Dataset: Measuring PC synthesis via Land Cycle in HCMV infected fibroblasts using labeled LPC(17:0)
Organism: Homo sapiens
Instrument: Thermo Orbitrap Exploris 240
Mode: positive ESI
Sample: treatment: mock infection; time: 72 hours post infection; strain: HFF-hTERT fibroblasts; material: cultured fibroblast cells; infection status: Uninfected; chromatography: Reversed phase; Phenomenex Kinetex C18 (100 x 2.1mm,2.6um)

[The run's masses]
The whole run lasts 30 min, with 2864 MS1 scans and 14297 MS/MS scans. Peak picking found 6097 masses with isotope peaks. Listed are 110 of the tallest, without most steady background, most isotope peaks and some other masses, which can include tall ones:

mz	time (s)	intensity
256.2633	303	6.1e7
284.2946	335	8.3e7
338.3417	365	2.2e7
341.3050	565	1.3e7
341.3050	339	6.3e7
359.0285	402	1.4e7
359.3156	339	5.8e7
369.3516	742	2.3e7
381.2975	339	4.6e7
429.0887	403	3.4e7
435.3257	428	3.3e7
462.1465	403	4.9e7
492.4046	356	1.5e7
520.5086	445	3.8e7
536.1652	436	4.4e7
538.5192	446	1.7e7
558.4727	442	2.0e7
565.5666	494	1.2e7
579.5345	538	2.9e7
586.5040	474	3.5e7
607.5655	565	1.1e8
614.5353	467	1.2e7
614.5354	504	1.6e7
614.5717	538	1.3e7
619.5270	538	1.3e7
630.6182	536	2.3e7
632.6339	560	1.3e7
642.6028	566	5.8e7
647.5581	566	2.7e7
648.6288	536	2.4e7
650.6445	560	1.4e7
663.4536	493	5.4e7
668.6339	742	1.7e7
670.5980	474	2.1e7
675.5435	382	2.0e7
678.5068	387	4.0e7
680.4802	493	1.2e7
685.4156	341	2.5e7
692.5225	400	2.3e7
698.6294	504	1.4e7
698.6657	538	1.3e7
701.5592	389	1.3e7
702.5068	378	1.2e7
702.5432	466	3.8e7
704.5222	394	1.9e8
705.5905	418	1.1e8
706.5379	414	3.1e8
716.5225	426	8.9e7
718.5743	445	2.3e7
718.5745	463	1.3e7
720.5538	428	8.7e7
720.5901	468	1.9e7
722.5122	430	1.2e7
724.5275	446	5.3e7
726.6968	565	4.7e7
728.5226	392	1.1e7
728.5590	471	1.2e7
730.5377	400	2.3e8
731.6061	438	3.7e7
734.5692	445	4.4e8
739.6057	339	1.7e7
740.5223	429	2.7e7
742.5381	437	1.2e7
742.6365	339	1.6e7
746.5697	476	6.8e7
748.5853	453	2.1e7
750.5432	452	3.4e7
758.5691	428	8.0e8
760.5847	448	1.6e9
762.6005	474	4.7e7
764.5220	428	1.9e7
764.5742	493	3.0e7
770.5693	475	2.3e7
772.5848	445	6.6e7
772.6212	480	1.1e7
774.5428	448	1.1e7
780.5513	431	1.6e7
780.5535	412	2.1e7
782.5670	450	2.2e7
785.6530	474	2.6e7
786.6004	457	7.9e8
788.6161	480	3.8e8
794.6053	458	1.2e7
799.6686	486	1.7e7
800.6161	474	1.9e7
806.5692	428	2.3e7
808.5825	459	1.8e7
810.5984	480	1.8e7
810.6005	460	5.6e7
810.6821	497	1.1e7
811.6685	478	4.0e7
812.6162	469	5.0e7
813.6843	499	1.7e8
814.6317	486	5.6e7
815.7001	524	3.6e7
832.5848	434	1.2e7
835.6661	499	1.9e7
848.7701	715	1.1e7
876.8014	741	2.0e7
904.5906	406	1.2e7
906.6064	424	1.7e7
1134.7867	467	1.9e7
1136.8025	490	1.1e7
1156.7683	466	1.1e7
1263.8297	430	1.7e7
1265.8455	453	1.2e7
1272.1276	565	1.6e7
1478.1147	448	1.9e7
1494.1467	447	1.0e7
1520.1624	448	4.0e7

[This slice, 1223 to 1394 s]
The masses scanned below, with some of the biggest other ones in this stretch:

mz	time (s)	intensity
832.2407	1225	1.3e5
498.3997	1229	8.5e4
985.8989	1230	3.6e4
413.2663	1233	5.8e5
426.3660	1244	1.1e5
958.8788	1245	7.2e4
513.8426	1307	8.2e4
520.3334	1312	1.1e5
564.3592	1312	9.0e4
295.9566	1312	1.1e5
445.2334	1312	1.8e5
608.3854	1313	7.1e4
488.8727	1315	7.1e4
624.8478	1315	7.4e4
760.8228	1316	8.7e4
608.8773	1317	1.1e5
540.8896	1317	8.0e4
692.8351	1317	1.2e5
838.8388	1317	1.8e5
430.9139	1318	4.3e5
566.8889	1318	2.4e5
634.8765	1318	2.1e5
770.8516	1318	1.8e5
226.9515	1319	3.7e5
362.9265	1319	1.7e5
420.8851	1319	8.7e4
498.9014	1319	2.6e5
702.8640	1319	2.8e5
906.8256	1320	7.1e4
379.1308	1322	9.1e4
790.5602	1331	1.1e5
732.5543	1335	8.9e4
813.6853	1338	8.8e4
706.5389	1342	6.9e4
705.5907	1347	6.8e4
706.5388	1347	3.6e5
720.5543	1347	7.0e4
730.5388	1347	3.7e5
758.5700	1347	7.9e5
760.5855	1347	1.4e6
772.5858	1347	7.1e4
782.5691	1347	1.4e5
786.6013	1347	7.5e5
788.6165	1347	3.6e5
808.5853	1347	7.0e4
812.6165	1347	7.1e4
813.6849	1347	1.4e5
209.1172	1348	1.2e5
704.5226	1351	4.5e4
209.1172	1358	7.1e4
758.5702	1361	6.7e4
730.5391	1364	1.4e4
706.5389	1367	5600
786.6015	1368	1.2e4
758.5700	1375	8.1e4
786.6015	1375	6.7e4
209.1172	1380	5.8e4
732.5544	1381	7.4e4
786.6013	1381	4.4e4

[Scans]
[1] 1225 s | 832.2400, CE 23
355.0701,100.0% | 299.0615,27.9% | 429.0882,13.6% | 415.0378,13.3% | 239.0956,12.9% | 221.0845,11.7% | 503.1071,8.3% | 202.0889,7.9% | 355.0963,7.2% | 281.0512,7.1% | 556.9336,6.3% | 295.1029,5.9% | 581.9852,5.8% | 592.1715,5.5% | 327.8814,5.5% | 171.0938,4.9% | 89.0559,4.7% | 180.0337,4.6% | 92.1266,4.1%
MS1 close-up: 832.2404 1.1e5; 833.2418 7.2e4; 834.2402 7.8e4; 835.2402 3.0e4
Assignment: Likely siloxane background ion. Estimated probability 0.95.

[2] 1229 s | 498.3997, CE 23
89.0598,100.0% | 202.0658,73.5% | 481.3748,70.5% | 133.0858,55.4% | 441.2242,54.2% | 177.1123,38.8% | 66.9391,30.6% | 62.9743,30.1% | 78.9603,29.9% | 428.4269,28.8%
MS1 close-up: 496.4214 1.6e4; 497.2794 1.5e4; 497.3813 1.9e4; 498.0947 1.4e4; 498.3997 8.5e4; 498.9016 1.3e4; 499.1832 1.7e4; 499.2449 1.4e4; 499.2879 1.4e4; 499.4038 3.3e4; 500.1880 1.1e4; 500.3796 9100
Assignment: Ion formula probably C25H56NO8+. This scan alone may not settle the call.

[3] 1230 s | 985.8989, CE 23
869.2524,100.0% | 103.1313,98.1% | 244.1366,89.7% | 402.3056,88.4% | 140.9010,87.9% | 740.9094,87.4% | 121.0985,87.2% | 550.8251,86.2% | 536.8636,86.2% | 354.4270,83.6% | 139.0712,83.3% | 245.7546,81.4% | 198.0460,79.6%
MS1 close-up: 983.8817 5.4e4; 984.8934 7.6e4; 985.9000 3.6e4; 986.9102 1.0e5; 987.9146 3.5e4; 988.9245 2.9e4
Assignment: Ion formula probably C63H118NO6+. The selected precursor is its M+1 isotope peak.

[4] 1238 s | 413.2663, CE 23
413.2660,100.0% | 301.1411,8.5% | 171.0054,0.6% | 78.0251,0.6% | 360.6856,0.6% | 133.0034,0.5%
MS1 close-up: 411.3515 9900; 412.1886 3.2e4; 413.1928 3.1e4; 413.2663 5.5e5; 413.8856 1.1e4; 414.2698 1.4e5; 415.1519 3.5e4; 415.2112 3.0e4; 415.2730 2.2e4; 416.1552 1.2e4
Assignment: [M+Na]+ of C24H38O4; a weak lead is Diisooctyl phthalate, CC(C)CCCCCOC(=O)c1ccccc1C(=O)OCCCCCC(C)C or something close to it. Estimated probability 0.65. Class: Benzene and substituted derivatives.
Peak formulas, by exact mass: 301.1411: C16H22NaO4+ | 413.2660: C24H38NaO4+ precursor

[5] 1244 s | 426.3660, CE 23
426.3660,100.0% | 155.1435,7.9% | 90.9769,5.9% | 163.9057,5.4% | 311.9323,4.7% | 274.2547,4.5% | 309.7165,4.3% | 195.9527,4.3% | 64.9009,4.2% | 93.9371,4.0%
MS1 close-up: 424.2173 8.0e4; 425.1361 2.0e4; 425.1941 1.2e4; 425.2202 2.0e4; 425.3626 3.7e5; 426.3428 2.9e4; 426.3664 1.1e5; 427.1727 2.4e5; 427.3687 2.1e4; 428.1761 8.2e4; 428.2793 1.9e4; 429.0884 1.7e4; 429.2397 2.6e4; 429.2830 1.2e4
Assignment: Composition C26H49O4+; not identified further. The selected precursor is its M+1 isotope peak.

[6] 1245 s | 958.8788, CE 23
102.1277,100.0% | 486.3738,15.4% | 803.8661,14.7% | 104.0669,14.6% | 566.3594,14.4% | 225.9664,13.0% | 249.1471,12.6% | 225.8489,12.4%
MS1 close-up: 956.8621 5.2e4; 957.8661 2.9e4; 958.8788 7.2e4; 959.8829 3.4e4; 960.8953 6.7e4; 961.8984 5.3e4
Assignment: Ion formula probably C61H116NO6+. Estimated probability 0.74.

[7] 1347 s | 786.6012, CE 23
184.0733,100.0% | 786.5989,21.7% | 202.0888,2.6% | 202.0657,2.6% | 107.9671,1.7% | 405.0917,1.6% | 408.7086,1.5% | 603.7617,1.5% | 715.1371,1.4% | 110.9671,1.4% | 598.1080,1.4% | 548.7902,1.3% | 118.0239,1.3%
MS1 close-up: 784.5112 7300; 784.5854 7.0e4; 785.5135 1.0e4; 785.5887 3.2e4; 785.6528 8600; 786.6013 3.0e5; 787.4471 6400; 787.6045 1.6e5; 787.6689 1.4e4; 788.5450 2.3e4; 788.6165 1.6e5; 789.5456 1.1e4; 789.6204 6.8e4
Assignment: phosphatidylcholine; PC 36:2; C44H84NO8P; [M+H]+.
Peak formulas, by exact mass: 184.0733: C5H15NO4P+ | 786.5989: C44H85NO8P+ precursor

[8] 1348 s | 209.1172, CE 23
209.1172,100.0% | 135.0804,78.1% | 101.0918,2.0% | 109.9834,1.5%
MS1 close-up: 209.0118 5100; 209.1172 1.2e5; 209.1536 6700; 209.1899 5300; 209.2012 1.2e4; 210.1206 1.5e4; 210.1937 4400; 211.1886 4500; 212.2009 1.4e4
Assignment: Composition C12H17O3+; not identified further. Estimated probability 0.98.
Peak formulas, by exact mass: 135.0804: C9H11O+ (loss of C3H6O2) | 209.1172: C12H17O3+ precursor

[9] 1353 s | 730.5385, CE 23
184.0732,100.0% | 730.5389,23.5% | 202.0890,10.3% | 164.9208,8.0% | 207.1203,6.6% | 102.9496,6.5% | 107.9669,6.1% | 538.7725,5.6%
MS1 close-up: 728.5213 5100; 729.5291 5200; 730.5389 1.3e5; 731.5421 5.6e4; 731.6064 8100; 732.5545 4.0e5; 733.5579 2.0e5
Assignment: Level 3: PC 32:2 | C40H76NO8P | [M+H]+.
Peak formulas, by exact mass: 184.0732: C5H15NO4P+ | 730.5389: C40H77NO8P+ precursor

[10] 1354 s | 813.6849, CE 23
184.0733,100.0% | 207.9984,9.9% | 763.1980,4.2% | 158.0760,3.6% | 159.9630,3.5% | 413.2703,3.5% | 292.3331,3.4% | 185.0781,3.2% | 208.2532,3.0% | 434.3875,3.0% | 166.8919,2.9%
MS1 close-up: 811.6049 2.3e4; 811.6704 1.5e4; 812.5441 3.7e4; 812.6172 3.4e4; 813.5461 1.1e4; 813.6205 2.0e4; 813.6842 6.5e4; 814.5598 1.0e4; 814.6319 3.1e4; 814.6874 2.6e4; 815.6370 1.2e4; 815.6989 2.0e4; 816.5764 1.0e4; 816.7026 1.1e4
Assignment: SM 42:2;O2, C47H93N2O6P, [M+H]+; sphingomyelin by its class-specific fragments.
Peak formulas, by exact mass: 184.0733: C5H15NO4P+

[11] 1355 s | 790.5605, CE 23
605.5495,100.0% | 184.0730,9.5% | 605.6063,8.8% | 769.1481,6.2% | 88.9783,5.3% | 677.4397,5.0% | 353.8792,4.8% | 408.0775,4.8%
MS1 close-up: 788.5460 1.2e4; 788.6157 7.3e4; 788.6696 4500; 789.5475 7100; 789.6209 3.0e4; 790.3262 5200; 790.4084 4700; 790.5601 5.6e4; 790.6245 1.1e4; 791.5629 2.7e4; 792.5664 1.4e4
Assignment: Level 3: PS 36:1 | C42H80NO10P | [M+H]+.
Peak formulas, by exact mass: 605.5495: C39H73O4+ | 677.4397: C35H66O10P+

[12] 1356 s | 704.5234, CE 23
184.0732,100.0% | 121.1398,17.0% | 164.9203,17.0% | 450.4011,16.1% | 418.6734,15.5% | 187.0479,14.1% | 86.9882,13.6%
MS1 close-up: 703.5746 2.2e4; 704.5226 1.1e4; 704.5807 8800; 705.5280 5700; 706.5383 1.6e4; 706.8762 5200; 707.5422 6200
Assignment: [M+H]+ of PC 30:1, C38H74NO8P (rule-based lipid annotation).
Peak formulas, by exact mass: 184.0732: C5H15NO4P+ | 187.0479: C7H9NO5+•

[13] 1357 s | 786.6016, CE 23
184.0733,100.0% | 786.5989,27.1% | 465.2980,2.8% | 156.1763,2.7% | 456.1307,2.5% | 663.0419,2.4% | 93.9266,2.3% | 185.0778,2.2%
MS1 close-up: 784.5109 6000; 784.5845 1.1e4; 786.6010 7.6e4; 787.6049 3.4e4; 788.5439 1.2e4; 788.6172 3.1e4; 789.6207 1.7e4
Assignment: Level 3: PC 36:2 | C44H84NO8P | [M+H]+.
Peak formulas, by exact mass: 184.0733: C5H15NO4P+ | 786.5989: C44H85NO8P+ precursor

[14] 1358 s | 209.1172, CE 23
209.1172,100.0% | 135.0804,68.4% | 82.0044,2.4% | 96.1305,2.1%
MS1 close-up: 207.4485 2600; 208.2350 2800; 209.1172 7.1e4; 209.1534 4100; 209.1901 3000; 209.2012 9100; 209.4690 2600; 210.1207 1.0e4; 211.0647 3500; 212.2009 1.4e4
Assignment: Composition C12H17O3+; not identified further. Estimated probability 0.98.
Peak formulas, by exact mass: 135.0804: C9H11O+ (loss of C3H6O2) | 209.1172: C12H17O3+ precursor

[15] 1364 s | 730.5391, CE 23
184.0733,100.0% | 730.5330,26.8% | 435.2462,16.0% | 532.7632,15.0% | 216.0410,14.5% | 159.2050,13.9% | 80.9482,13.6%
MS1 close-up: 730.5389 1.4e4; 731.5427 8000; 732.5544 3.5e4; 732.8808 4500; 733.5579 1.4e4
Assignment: PC 32:2, C40H76NO8P, [M+H]+; phosphatidylcholine by its class-specific fragments. Sum composition; the individual chains are not resolved.
Peak formulas, by exact mass: 184.0733: C5H15NO4P+ | 216.0410: C8H11NO4P+ | 730.5330: C40H77NO8P+ precursor

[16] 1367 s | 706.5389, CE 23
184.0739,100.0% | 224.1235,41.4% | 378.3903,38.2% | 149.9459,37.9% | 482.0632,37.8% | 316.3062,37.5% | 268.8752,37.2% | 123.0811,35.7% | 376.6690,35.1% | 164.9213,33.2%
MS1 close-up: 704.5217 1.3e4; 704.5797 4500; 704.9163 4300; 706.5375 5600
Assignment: PC 30:0, C38H76NO8P, [M+H]+; phosphatidylcholine by its class-specific fragments. Sum composition; the individual chains are not resolved.
Peak formulas, by exact mass: 123.0811: C8H11O+ | 184.0739: C5H15NO4P+

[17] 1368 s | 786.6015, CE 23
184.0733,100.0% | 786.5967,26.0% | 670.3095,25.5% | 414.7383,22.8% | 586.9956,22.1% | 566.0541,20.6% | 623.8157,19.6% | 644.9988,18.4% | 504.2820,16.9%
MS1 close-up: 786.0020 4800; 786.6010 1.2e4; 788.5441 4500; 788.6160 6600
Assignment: [M+H]+ of PC 36:2, C44H84NO8P (rule-based lipid annotation). Sum composition; the individual chains are not resolved.
Peak formulas, by exact mass: 184.0733: C5H15NO4P+ | 786.5967: C44H85NO8P+ precursor

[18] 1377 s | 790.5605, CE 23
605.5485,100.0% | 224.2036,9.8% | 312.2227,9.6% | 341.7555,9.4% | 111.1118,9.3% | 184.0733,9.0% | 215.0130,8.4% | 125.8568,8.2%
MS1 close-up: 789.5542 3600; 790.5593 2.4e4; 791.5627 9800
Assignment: phosphatidylserine; PS 36:1; C42H80NO10P; [M+H]+.
Peak formulas, by exact mass: 605.5485: C39H73O4+

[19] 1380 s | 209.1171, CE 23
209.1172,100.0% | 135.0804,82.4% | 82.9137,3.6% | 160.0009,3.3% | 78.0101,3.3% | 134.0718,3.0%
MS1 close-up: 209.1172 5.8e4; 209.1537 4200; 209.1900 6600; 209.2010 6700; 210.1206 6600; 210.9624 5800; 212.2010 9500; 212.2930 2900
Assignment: Composition C12H17O3+; not identified further. Estimated probability 0.98.
Peak formulas, by exact mass: 135.0804: C9H11O+ (loss of C3H6O2) | 209.1172: C12H17O3+ precursor

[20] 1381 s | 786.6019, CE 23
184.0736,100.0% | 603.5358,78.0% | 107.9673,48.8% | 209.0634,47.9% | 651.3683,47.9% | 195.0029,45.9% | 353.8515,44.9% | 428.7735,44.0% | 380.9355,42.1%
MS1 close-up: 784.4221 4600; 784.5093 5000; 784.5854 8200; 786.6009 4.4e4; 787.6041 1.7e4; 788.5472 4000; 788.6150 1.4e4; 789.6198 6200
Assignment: [M+H]+ of PC 36:2, C44H84NO8P (rule-based lipid annotation).
Peak formulas, by exact mass: 184.0736: C5H15NO4P+ | 603.5358: C39H71O4+

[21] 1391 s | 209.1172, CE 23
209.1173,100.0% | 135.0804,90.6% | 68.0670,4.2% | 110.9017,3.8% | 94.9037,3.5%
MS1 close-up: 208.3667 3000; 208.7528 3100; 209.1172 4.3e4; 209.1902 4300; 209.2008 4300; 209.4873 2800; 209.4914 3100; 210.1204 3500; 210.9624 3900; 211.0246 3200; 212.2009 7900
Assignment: Composition C12H17O3+; not identified further. Estimated probability 0.98.
Peak formulas, by exact mass: 135.0804: C9H11O+ (loss of C3H6O2) | 209.1173: C12H17O3+ precursor

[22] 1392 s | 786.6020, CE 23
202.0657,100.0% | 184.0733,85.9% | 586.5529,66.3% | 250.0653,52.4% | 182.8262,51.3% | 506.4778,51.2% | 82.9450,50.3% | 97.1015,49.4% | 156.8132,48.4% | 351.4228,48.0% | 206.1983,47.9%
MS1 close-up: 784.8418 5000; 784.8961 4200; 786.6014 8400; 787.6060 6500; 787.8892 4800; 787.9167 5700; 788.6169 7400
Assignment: Fragments are those of a phosphatidylcholine. Mass fits PC 36:2, C44H84NO8P, as [M+H]+.
Peak formulas, by exact mass: 97.1015: C7H13+ | 184.0733: C5H15NO4P+ | 202.0657: C15H8N+

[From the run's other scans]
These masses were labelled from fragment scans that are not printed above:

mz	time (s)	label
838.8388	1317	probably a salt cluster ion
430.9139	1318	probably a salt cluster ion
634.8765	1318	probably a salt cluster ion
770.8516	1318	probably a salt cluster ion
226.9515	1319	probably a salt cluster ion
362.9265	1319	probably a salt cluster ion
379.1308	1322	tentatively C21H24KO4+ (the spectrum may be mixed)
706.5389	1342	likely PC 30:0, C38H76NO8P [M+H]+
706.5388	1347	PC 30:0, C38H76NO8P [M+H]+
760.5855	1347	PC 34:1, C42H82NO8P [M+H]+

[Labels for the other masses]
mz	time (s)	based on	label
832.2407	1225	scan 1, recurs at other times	probably a siloxane background ion (perhaps background, or a peak's tail)
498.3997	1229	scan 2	tentatively C25H56NO8+
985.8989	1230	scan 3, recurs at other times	perhaps an isotope peak of C63H118NO6+ (perhaps background, or a peak's tail)
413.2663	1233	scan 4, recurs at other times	tentatively Diisooctyl phthalate or an isomer, C24H38O4 [M+Na]+, usually a lab contaminant (perhaps background, or a peak's tail)
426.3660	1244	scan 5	perhaps an isotope peak of C26H49O4+
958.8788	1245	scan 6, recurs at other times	tentatively C61H116NO6+ (perhaps background, or a peak's tail)
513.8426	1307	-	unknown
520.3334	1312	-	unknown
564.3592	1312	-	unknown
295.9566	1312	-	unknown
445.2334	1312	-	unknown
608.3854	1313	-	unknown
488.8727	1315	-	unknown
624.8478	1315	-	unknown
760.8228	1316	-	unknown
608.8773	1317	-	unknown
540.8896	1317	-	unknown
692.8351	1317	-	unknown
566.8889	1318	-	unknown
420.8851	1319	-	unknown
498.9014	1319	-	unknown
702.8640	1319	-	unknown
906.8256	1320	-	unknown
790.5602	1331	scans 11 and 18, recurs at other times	PS 36:1, C42H80NO10P [M+H]+ (perhaps background, or a peak's tail)
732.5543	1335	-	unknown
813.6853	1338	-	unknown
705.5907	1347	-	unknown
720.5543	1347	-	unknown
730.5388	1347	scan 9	PC 32:2, C40H76NO8P [M+H]+
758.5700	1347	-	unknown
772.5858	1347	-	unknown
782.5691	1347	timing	probably [M+Na]+ of the molecule that gives 760.5855 (PC 34:1)
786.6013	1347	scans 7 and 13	PC 36:2, C44H84NO8P [M+H]+
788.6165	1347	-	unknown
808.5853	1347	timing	probably [M+Na]+ of the molecule that gives 786.6013 (PC 36:2)
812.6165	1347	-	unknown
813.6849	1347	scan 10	SM 42:2;O2, C47H93N2O6P [M+H]+
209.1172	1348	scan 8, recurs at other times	C12H17O3+ (perhaps background, or a peak's tail)
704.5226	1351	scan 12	PC 30:1, C38H74NO8P [M+H]+
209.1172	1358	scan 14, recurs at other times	C12H17O3+ (perhaps background, or a peak's tail)
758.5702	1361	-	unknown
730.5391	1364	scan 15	PC 32:2, C40H76NO8P [M+H]+
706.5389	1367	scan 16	PC 30:0, C38H76NO8P [M+H]+
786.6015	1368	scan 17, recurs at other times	PC 36:2, C44H84NO8P [M+H]+ (perhaps background, or a peak's tail)
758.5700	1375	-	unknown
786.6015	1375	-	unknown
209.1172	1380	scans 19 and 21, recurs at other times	C12H17O3+ (perhaps background, or a peak's tail)
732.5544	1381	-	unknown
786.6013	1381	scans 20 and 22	PC 36:2, C44H84NO8P [M+H]+

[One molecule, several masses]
- At 1347 s, 2 masses probably come from one molecule, PC 36:2 (C44H84NO8P): 786.6013 [M+H]+ and 808.5853 [M+Na]+.
- At 1347 s, 2 masses probably come from one molecule, PC 34:1 (C42H82NO8P): 760.5855 [M+H]+ and 782.5691 [M+Na]+.